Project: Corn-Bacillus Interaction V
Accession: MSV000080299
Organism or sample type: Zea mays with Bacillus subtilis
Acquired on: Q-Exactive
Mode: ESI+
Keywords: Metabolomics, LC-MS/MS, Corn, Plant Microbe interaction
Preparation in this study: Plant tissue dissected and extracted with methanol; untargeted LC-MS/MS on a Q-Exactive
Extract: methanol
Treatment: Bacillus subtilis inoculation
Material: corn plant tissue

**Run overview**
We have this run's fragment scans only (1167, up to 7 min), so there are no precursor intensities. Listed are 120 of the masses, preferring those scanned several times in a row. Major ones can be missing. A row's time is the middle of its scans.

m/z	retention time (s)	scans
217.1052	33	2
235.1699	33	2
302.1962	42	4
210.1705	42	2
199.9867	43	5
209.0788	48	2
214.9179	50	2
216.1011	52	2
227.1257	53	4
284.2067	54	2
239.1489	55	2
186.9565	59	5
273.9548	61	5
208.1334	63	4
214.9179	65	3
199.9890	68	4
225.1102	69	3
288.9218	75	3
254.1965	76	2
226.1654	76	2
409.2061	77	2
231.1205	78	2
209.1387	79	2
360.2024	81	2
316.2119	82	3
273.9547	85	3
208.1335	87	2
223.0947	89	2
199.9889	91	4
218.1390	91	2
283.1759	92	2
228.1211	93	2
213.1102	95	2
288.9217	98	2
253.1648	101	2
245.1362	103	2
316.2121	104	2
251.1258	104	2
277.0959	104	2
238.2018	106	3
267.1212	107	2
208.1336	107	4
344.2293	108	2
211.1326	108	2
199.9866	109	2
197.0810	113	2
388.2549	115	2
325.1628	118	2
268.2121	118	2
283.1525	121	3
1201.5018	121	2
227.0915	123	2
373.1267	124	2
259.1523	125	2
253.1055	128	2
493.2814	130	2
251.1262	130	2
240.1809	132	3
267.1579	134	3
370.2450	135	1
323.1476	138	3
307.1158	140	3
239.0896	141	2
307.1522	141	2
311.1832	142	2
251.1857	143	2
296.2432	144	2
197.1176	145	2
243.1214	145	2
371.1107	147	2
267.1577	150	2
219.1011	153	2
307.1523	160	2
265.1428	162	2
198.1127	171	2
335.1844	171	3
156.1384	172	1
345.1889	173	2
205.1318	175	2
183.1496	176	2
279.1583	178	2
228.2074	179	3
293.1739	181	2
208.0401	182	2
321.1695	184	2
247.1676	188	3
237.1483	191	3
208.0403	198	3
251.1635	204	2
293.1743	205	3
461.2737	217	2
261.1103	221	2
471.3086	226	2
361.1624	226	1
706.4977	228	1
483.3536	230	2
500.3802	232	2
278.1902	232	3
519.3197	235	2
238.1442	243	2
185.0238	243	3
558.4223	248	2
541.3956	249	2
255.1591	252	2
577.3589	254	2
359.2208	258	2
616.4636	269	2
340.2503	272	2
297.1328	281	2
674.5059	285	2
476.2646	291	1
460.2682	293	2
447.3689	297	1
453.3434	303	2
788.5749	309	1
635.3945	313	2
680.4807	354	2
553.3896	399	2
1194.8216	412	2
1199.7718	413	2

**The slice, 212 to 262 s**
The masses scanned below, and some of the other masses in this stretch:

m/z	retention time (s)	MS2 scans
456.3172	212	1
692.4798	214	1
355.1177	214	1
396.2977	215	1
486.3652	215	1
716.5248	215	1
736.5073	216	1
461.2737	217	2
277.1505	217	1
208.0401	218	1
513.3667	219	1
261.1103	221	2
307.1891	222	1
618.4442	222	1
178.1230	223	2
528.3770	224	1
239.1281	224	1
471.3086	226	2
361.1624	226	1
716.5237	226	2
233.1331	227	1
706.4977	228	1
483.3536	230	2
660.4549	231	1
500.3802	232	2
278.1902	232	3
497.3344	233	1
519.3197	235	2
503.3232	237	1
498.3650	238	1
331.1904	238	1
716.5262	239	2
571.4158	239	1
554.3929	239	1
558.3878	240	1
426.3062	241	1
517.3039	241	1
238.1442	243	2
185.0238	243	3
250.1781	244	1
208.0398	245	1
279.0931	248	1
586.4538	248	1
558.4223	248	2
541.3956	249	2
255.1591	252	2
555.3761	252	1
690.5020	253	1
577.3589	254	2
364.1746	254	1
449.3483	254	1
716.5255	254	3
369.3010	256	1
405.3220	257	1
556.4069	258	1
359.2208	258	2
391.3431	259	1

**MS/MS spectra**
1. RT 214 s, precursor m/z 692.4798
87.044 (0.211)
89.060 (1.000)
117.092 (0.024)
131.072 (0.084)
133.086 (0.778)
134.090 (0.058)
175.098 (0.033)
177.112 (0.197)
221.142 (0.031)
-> Ion formula probably C32H70NO14+. Confidence 0.67. Class: Organooxygen compounds.
Peak assignments:
  87.044 C4H7O2+
  89.060 C4H9O2+
  133.086 C6H13O3+
  177.112 C8H17O4+
Ranked candidates for C32H66O14 [M+NH4]+:
  CC(CO)OCC(C)OCC(C)OCC(C)OCC(C)OCC(C)OCCOCCOCCOCCOCCOCCOCCO (in silico): 10%
  something else: 90%

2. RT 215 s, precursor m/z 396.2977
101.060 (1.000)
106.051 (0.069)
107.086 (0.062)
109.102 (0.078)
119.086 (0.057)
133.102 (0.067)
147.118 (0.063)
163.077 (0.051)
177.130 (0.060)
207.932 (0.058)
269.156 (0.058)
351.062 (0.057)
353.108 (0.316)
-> Fragments with one fitting formula: 133.102 C10H13+, 119.086 C9H11+, 109.102 C8H13+, 107.086 C8H11+, 106.051 C3H8NO3+. No formula scored well. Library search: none.

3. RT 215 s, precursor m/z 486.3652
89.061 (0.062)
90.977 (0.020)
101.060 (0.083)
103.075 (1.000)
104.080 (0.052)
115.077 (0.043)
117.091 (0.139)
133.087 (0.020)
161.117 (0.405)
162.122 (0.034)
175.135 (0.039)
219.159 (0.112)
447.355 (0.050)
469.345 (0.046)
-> C23H52NO9+; most likely C23H48O9 as [M+NH4]+. No structure assigned. A better scan would help confirm this. Confidence 0.90.
Peak assignments:
  89.061 C4H9O2+
  101.060 C5H9O2+
  103.075 C5H11O2+
  117.091 C6H13O2+
  161.117 C8H17O3+
  219.159 C11H23O4+

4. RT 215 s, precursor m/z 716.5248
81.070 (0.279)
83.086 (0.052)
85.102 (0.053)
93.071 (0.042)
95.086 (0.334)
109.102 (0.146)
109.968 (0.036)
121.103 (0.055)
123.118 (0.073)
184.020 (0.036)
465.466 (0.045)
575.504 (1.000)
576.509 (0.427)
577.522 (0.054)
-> Level 3: PE 34:2 | C39H74NO8P | [M+H]+.
Peak assignments:
  81.070 C6H9+
  83.086 C6H11+
  85.102 C6H13+
  93.071 C7H9+
  95.086 C7H11+
  109.102 C8H13+
  123.118 C9H15+
  465.466 C31H61O2+
  575.504 C37H67O4+
  577.522 C37H69O4+

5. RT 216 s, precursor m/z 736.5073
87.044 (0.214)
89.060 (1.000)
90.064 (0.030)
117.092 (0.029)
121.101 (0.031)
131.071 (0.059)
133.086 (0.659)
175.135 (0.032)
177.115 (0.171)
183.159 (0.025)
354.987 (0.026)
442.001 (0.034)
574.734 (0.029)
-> C34H74NO15+; most likely C34H70O15 as [M+NH4]+. No structure assigned. Confidence 0.80. Class: Organooxygen compounds. A better scan would help confirm this.
Peak assignments:
  87.044 C4H7O2+
  89.060 C4H9O2+
  131.071 C6H11O3+
  133.086 C6H13O3+
  177.115 C11H15NO+•
Ranked candidates for C34H70O15 [M+NH4]+:
  CCCCCCOCCOCCOCCOCCOCCOCCOCCOCCOCCOCCOCCOCCOCCOCCO (in silico): 13%
  something else: 87%

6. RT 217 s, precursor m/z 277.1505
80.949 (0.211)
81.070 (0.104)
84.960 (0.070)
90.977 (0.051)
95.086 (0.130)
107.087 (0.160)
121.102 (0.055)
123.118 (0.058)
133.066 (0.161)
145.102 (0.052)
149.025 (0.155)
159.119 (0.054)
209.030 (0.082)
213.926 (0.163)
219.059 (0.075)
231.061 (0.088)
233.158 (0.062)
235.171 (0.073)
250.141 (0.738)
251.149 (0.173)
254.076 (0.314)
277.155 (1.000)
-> No formula scored well. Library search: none.

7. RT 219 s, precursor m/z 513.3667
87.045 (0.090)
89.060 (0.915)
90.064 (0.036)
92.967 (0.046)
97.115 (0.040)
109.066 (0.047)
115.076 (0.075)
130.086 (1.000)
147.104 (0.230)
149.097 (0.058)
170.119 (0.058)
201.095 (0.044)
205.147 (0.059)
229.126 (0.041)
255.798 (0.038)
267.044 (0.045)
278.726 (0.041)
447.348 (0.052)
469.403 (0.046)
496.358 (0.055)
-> Fragments with one fitting formula: 149.097 C10H13O+, 115.076 C6H11O2+, 89.060 C4H9O2+, 87.045 C4H7O2+. No formula scored well. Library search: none.

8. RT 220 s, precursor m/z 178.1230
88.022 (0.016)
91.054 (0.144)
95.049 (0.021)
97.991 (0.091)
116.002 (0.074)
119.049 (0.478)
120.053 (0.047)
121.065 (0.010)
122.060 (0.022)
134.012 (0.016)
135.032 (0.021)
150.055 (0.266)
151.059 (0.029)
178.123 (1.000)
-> Composition C11H16NO+; not identified further. Confidence 0.96.
Peak assignments:
  91.054 C7H7+
  95.049 C6H7O+
  119.049 C8H7O+
  122.060 C7H8NO+
  178.123 C11H16NO+ precursor

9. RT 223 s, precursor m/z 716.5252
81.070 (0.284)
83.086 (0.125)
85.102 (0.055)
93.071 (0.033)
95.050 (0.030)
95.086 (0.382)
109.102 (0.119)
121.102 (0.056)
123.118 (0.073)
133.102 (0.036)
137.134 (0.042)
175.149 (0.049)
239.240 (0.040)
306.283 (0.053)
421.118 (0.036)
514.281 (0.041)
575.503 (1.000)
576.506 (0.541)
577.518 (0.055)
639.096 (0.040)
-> Level 3: PE 34:2 | C39H74NO8P | [M+H]+. Only the total of carbons and double bonds is known.
Peak assignments:
  81.070 C6H9+
  83.086 C6H11+
  85.102 C6H13+
  95.086 C7H11+
  109.102 C8H13+
  121.102 C9H13+
  123.118 C9H15+
  175.149 C13H19+
  575.503 C37H67O4+
  577.518 C37H69O4+

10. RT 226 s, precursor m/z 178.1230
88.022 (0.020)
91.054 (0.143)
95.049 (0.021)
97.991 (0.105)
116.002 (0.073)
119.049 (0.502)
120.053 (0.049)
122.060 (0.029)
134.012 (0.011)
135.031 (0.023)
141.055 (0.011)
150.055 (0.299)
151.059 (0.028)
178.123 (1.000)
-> Composition C11H16NO+; not identified further. Confidence 0.96.
Peak assignments:
  91.054 C7H7+
  95.049 C6H7O+
  119.049 C8H7O+
  122.060 C7H8NO+
  178.123 C11H16NO+ precursor

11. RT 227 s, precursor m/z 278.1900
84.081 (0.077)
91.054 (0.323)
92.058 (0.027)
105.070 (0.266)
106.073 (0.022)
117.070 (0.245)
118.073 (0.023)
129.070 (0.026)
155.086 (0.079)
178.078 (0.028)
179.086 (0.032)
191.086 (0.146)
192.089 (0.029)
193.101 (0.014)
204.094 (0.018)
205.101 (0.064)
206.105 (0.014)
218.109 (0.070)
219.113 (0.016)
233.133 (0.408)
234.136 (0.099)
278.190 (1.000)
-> Composition C20H24N+; not identified further. Confidence 1.00. Class: Dibenzocycloheptenes.
Peak assignments:
  84.081 C5H10N+
  91.054 C7H7+
  105.070 C8H9+
  117.070 C9H9+
  129.070 C10H9+
  155.086 C12H11+
  179.086 C14H11+
  191.086 C15H11+
  205.101 C16H13+
  218.109 C17H14+•
  233.133 C18H17+
  278.190 C20H24N+ precursor

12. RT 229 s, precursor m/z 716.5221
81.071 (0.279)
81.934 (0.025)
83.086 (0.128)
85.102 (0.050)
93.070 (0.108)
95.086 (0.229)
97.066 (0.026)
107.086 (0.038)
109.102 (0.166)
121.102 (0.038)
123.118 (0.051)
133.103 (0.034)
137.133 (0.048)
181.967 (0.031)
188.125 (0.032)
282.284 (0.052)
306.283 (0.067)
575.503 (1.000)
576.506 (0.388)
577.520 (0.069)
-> PE 34:2, C39H74NO8P, [M+H]+; phosphatidylethanolamine by its class-specific fragments.
Peak assignments:
  81.071 C6H9+
  83.086 C6H11+
  85.102 C6H13+
  93.070 C7H9+
  95.086 C7H11+
  109.102 C8H13+
  123.118 C9H15+
  137.133 C10H17+
  575.503 C37H67O4+
  577.520 C37H69O4+

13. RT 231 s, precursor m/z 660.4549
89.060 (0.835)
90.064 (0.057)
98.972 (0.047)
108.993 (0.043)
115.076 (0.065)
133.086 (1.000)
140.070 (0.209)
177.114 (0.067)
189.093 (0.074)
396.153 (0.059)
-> Fragments with one fitting formula: 115.076 C6H11O2+, 89.060 C4H9O2+. Candidate ion formulas, none certain: C35H66NO8S+ 0.09. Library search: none.

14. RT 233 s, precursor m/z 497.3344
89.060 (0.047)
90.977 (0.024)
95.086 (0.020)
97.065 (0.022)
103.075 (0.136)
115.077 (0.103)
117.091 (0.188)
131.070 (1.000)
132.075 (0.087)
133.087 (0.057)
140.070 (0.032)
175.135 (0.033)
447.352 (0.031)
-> C24H49O10+; most likely C24H48O10 as [M+H]+. No structure assigned. Confidence 0.75.
Peak assignments:
  89.060 C4H9O2+
  103.075 C5H11O2+
  115.077 C6H11O2+
  117.091 C6H13O2+
  131.070 C6H11O3+
  133.087 C6H13O3+
Ranked candidates for C24H48O10 [M+H]+:
  CC(O)COC(C)COC(C)COC(C)COC(C)COC(C)COC(C)COC(C)C(=O)O (in silico): 9%
  CC(O)COC(C)COC(C)COC(C)C(=O)OC(C)COC(C)COC(C)COC(C)CO: 6%
  CC(O)COC(C)COC(C)COC(C)COC(C)COC(C)COC(C)COCCC(=O)O: 4%
  something else: 81%

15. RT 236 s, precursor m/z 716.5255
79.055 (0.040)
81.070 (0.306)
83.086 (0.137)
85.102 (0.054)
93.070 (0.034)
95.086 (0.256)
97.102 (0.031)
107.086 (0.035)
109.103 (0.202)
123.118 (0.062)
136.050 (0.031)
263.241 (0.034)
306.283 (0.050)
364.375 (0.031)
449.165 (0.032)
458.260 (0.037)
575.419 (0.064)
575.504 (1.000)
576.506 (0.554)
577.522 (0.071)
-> PE 34:2, C39H74NO8P, [M+H]+; phosphatidylethanolamine by its class-specific fragments.
Peak assignments:
  79.055 C6H7+
  81.070 C6H9+
  83.086 C6H11+
  85.102 C6H13+
  95.086 C7H11+
  575.504 C37H67O4+
  577.522 C37H69O4+

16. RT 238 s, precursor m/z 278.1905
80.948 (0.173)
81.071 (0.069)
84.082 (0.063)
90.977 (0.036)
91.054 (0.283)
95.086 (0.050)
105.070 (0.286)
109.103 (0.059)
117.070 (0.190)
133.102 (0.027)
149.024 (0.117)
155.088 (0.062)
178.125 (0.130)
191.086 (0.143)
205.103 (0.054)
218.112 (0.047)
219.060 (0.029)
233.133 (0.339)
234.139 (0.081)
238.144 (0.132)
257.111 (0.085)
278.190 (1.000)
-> Composition C20H24N+; not identified further. Confidence 1.00. Class: Dibenzocycloheptenes.
Peak assignments:
  81.071 C6H9+
  84.082 C5H10N+
  91.054 C7H7+
  95.086 C7H11+
  105.070 C8H9+
  117.070 C9H9+
  133.102 C10H13+
  191.086 C15H11+
  233.133 C18H17+
  234.139 C18H18+•
  278.190 C20H24N+ precursor

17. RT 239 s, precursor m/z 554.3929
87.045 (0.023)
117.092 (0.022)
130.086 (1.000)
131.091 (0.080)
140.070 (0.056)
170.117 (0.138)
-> No formula scored well. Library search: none. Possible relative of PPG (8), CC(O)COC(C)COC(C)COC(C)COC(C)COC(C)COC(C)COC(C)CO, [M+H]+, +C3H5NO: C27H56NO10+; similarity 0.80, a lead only.

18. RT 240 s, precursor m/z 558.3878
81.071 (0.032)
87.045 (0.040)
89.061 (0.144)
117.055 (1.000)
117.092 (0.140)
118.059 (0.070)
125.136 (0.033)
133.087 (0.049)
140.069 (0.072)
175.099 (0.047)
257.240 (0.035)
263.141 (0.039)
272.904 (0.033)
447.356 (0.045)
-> Fragments with one fitting formula: 117.055 C5H9O3+, 89.061 C4H9O2+. No formula scored well. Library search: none.

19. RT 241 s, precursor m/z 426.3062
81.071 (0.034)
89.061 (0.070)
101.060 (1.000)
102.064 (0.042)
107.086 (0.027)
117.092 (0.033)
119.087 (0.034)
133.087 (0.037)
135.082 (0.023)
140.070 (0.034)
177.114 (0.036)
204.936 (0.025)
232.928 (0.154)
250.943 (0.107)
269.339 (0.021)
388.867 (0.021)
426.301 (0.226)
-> C20H44NO8+; most likely C20H40O8 as [M+NH4]+. No structure assigned. Confidence 0.86. Class: Carboxylic acids and derivatives.
Peak assignments:
  89.061 C4H9O2+
  101.060 C5H9O2+
Ranked candidates for C20H40O8 [M+NH4]+:
  CC(=O)OCC(C)OCC(C)OCC(C)OCC(C)OCC(C)OCC(C)O (in silico): 11%
  CC(=O)OC(C)COC(C)COC(C)COC(C)COC(C)COC(C)CO (in silico): 3%
  something else: 86%

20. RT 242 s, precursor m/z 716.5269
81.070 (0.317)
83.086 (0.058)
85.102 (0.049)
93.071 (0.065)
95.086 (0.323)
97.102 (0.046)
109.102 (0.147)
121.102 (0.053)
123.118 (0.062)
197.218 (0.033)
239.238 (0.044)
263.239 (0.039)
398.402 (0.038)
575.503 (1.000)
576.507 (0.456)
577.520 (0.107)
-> phosphatidylethanolamine; PE 34:2; C39H74NO8P; [M+H]+.
Peak assignments:
  81.070 C6H9+
  83.086 C6H11+
  85.102 C6H13+
  93.071 C7H9+
  95.086 C7H11+
  97.102 C7H13+
  109.102 C8H13+
  121.102 C9H13+
  239.238 C16H31O+
  575.503 C37H67O4+
  577.520 C37H69O4+

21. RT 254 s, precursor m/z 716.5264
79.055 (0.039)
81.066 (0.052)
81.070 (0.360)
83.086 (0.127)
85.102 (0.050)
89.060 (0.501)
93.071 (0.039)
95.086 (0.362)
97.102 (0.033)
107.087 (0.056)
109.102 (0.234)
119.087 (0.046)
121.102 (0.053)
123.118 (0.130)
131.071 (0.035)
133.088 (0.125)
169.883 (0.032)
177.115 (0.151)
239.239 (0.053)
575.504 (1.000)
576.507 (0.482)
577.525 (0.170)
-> phosphatidylethanolamine; PE 34:2; C39H74NO8P; [M+H]+.
Peak assignments:
  81.070 C6H9+
  83.086 C6H11+
  85.102 C6H13+
  95.086 C7H11+
  107.087 C8H11+
  109.102 C8H13+
  119.087 C9H11+
  121.102 C9H13+
  239.239 C16H31O+
  575.504 C37H67O4+

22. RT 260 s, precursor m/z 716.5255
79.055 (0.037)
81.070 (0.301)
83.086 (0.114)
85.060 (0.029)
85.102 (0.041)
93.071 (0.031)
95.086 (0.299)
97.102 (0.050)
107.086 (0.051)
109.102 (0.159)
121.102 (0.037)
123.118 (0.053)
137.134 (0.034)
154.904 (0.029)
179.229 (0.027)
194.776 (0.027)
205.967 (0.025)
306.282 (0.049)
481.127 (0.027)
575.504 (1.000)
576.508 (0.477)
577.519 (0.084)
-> PE 34:2, C39H74NO8P, [M+H]+; phosphatidylethanolamine by its class-specific fragments. Sum composition; the individual chains are not resolved.
Peak assignments:
  81.070 C6H9+
  83.086 C6H11+
  85.102 C6H13+
  95.086 C7H11+
  97.102 C7H13+
  107.086 C8H11+
  109.102 C8H13+
  123.118 C9H15+
  306.282 C20H36NO+
  575.504 C37H67O4+
  577.519 C37H69O4+

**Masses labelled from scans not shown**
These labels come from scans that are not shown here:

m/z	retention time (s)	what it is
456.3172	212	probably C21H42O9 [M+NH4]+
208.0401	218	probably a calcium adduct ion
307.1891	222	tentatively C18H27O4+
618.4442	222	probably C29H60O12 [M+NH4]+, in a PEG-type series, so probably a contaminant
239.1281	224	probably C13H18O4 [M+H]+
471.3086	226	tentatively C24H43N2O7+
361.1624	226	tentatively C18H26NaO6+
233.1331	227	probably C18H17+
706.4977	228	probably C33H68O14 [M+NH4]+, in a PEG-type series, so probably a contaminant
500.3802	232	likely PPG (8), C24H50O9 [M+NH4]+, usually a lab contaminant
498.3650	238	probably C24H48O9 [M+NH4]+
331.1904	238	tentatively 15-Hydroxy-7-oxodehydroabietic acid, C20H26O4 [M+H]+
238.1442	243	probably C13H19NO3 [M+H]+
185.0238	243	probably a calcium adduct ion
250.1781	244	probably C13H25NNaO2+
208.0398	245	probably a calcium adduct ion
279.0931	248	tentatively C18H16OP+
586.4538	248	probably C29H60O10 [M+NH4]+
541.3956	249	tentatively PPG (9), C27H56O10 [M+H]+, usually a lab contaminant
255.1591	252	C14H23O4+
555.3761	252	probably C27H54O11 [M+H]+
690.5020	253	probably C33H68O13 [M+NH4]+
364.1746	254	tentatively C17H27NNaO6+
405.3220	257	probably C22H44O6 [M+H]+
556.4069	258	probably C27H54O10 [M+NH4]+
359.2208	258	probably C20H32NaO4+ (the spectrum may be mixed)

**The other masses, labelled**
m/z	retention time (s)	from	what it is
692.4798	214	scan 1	tentatively C32H70NO14+, in a PEG-type series, so probably a contaminant
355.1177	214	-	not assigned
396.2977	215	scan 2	not assigned
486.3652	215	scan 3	probably C23H48O9 [M+NH4]+, in a PEG-type series, so probably a contaminant
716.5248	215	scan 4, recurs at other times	PE 34:2, C39H74NO8P [M+H]+ (perhaps background, or a peak's tail)
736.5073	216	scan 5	probably C34H70O15 [M+NH4]+, in a PEG-type series, so probably a contaminant
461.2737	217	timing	probably [M+Na]+ of the molecule that gives 456.3172 (C21H42O9)
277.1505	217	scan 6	not assigned
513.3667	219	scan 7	not assigned
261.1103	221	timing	probably [M+Na]+ of the molecule that gives 239.1281 (C13H18O4)
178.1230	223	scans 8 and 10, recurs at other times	C11H16NO+ (perhaps background, or a peak's tail)
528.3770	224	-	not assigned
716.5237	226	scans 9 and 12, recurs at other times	PE 34:2, C39H74NO8P [M+H]+ (perhaps background, or a peak's tail)
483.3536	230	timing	probably [M+H]+ of the molecule that gives 500.3802 (likely PPG (8)), usually a lab contaminant
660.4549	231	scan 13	not assigned
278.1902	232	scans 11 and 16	C20H24N+
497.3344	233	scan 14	probably C24H48O10 [M+H]+
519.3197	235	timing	probably [M+Na]+ of the molecule that gives 497.3344 (C24H48O10)
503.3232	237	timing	probably [M+Na]+ of the molecule that gives 498.3650 (C24H48O9)
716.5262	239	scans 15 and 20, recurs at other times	PE 34:2, C39H74NO8P [M+H]+ (perhaps background, or a peak's tail)
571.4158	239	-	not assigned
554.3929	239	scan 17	not assigned
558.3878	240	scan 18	not assigned
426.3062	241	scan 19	probably C20H40O8 [M+NH4]+
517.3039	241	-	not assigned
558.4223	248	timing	probably [M+NH4]+ of the molecule that gives 541.3956 (tentatively PPG (9)), usually a lab contaminant
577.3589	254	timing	probably [M+Na]+ of the molecule that gives 555.3761 (C27H54O11)
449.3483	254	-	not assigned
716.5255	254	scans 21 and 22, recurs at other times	PE 34:2, C39H74NO8P [M+H]+ (perhaps background, or a peak's tail)
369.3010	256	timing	probably [M+H-2H2O]+ of the molecule that gives 405.3220 (C22H44O6)
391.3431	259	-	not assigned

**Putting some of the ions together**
- At 212 s, 2 masses probably come from one molecule, C21H42O9: 456.3172 [M+NH4]+ and 461.2737 [M+Na]+.
- At 224 s, 2 masses probably come from one molecule, C13H18O4: 239.1281 [M+H]+ and 261.1103 [M+Na]+.
- At 232 s, 2 masses probably come from one molecule, likely PPG (8) (C24H50O9), usually a lab contaminant: 500.3802 [M+NH4]+ and 483.3536 [M+H]+.
- At 233 s, 2 masses probably come from one molecule, C24H48O10: 497.3344 [M+H]+ and 519.3197 [M+Na]+.
- At 238 s, 2 masses probably come from one molecule, C24H48O9: 498.3650 [M+NH4]+ and 503.3232 [M+Na]+.
- At 249 s, 2 masses probably come from one molecule, tentatively PPG (9) (C27H56O10), usually a lab contaminant: 541.3956 [M+H]+ and 558.4223 [M+NH4]+.
- At 252 s, 2 masses probably come from one molecule, C27H54O11: 555.3761 [M+H]+ and 577.3589 [M+Na]+.
- At 257 s, 2 masses probably come from one molecule, C22H44O6: 405.3220 [M+H]+ and 369.3010 [M+H-2H2O]+.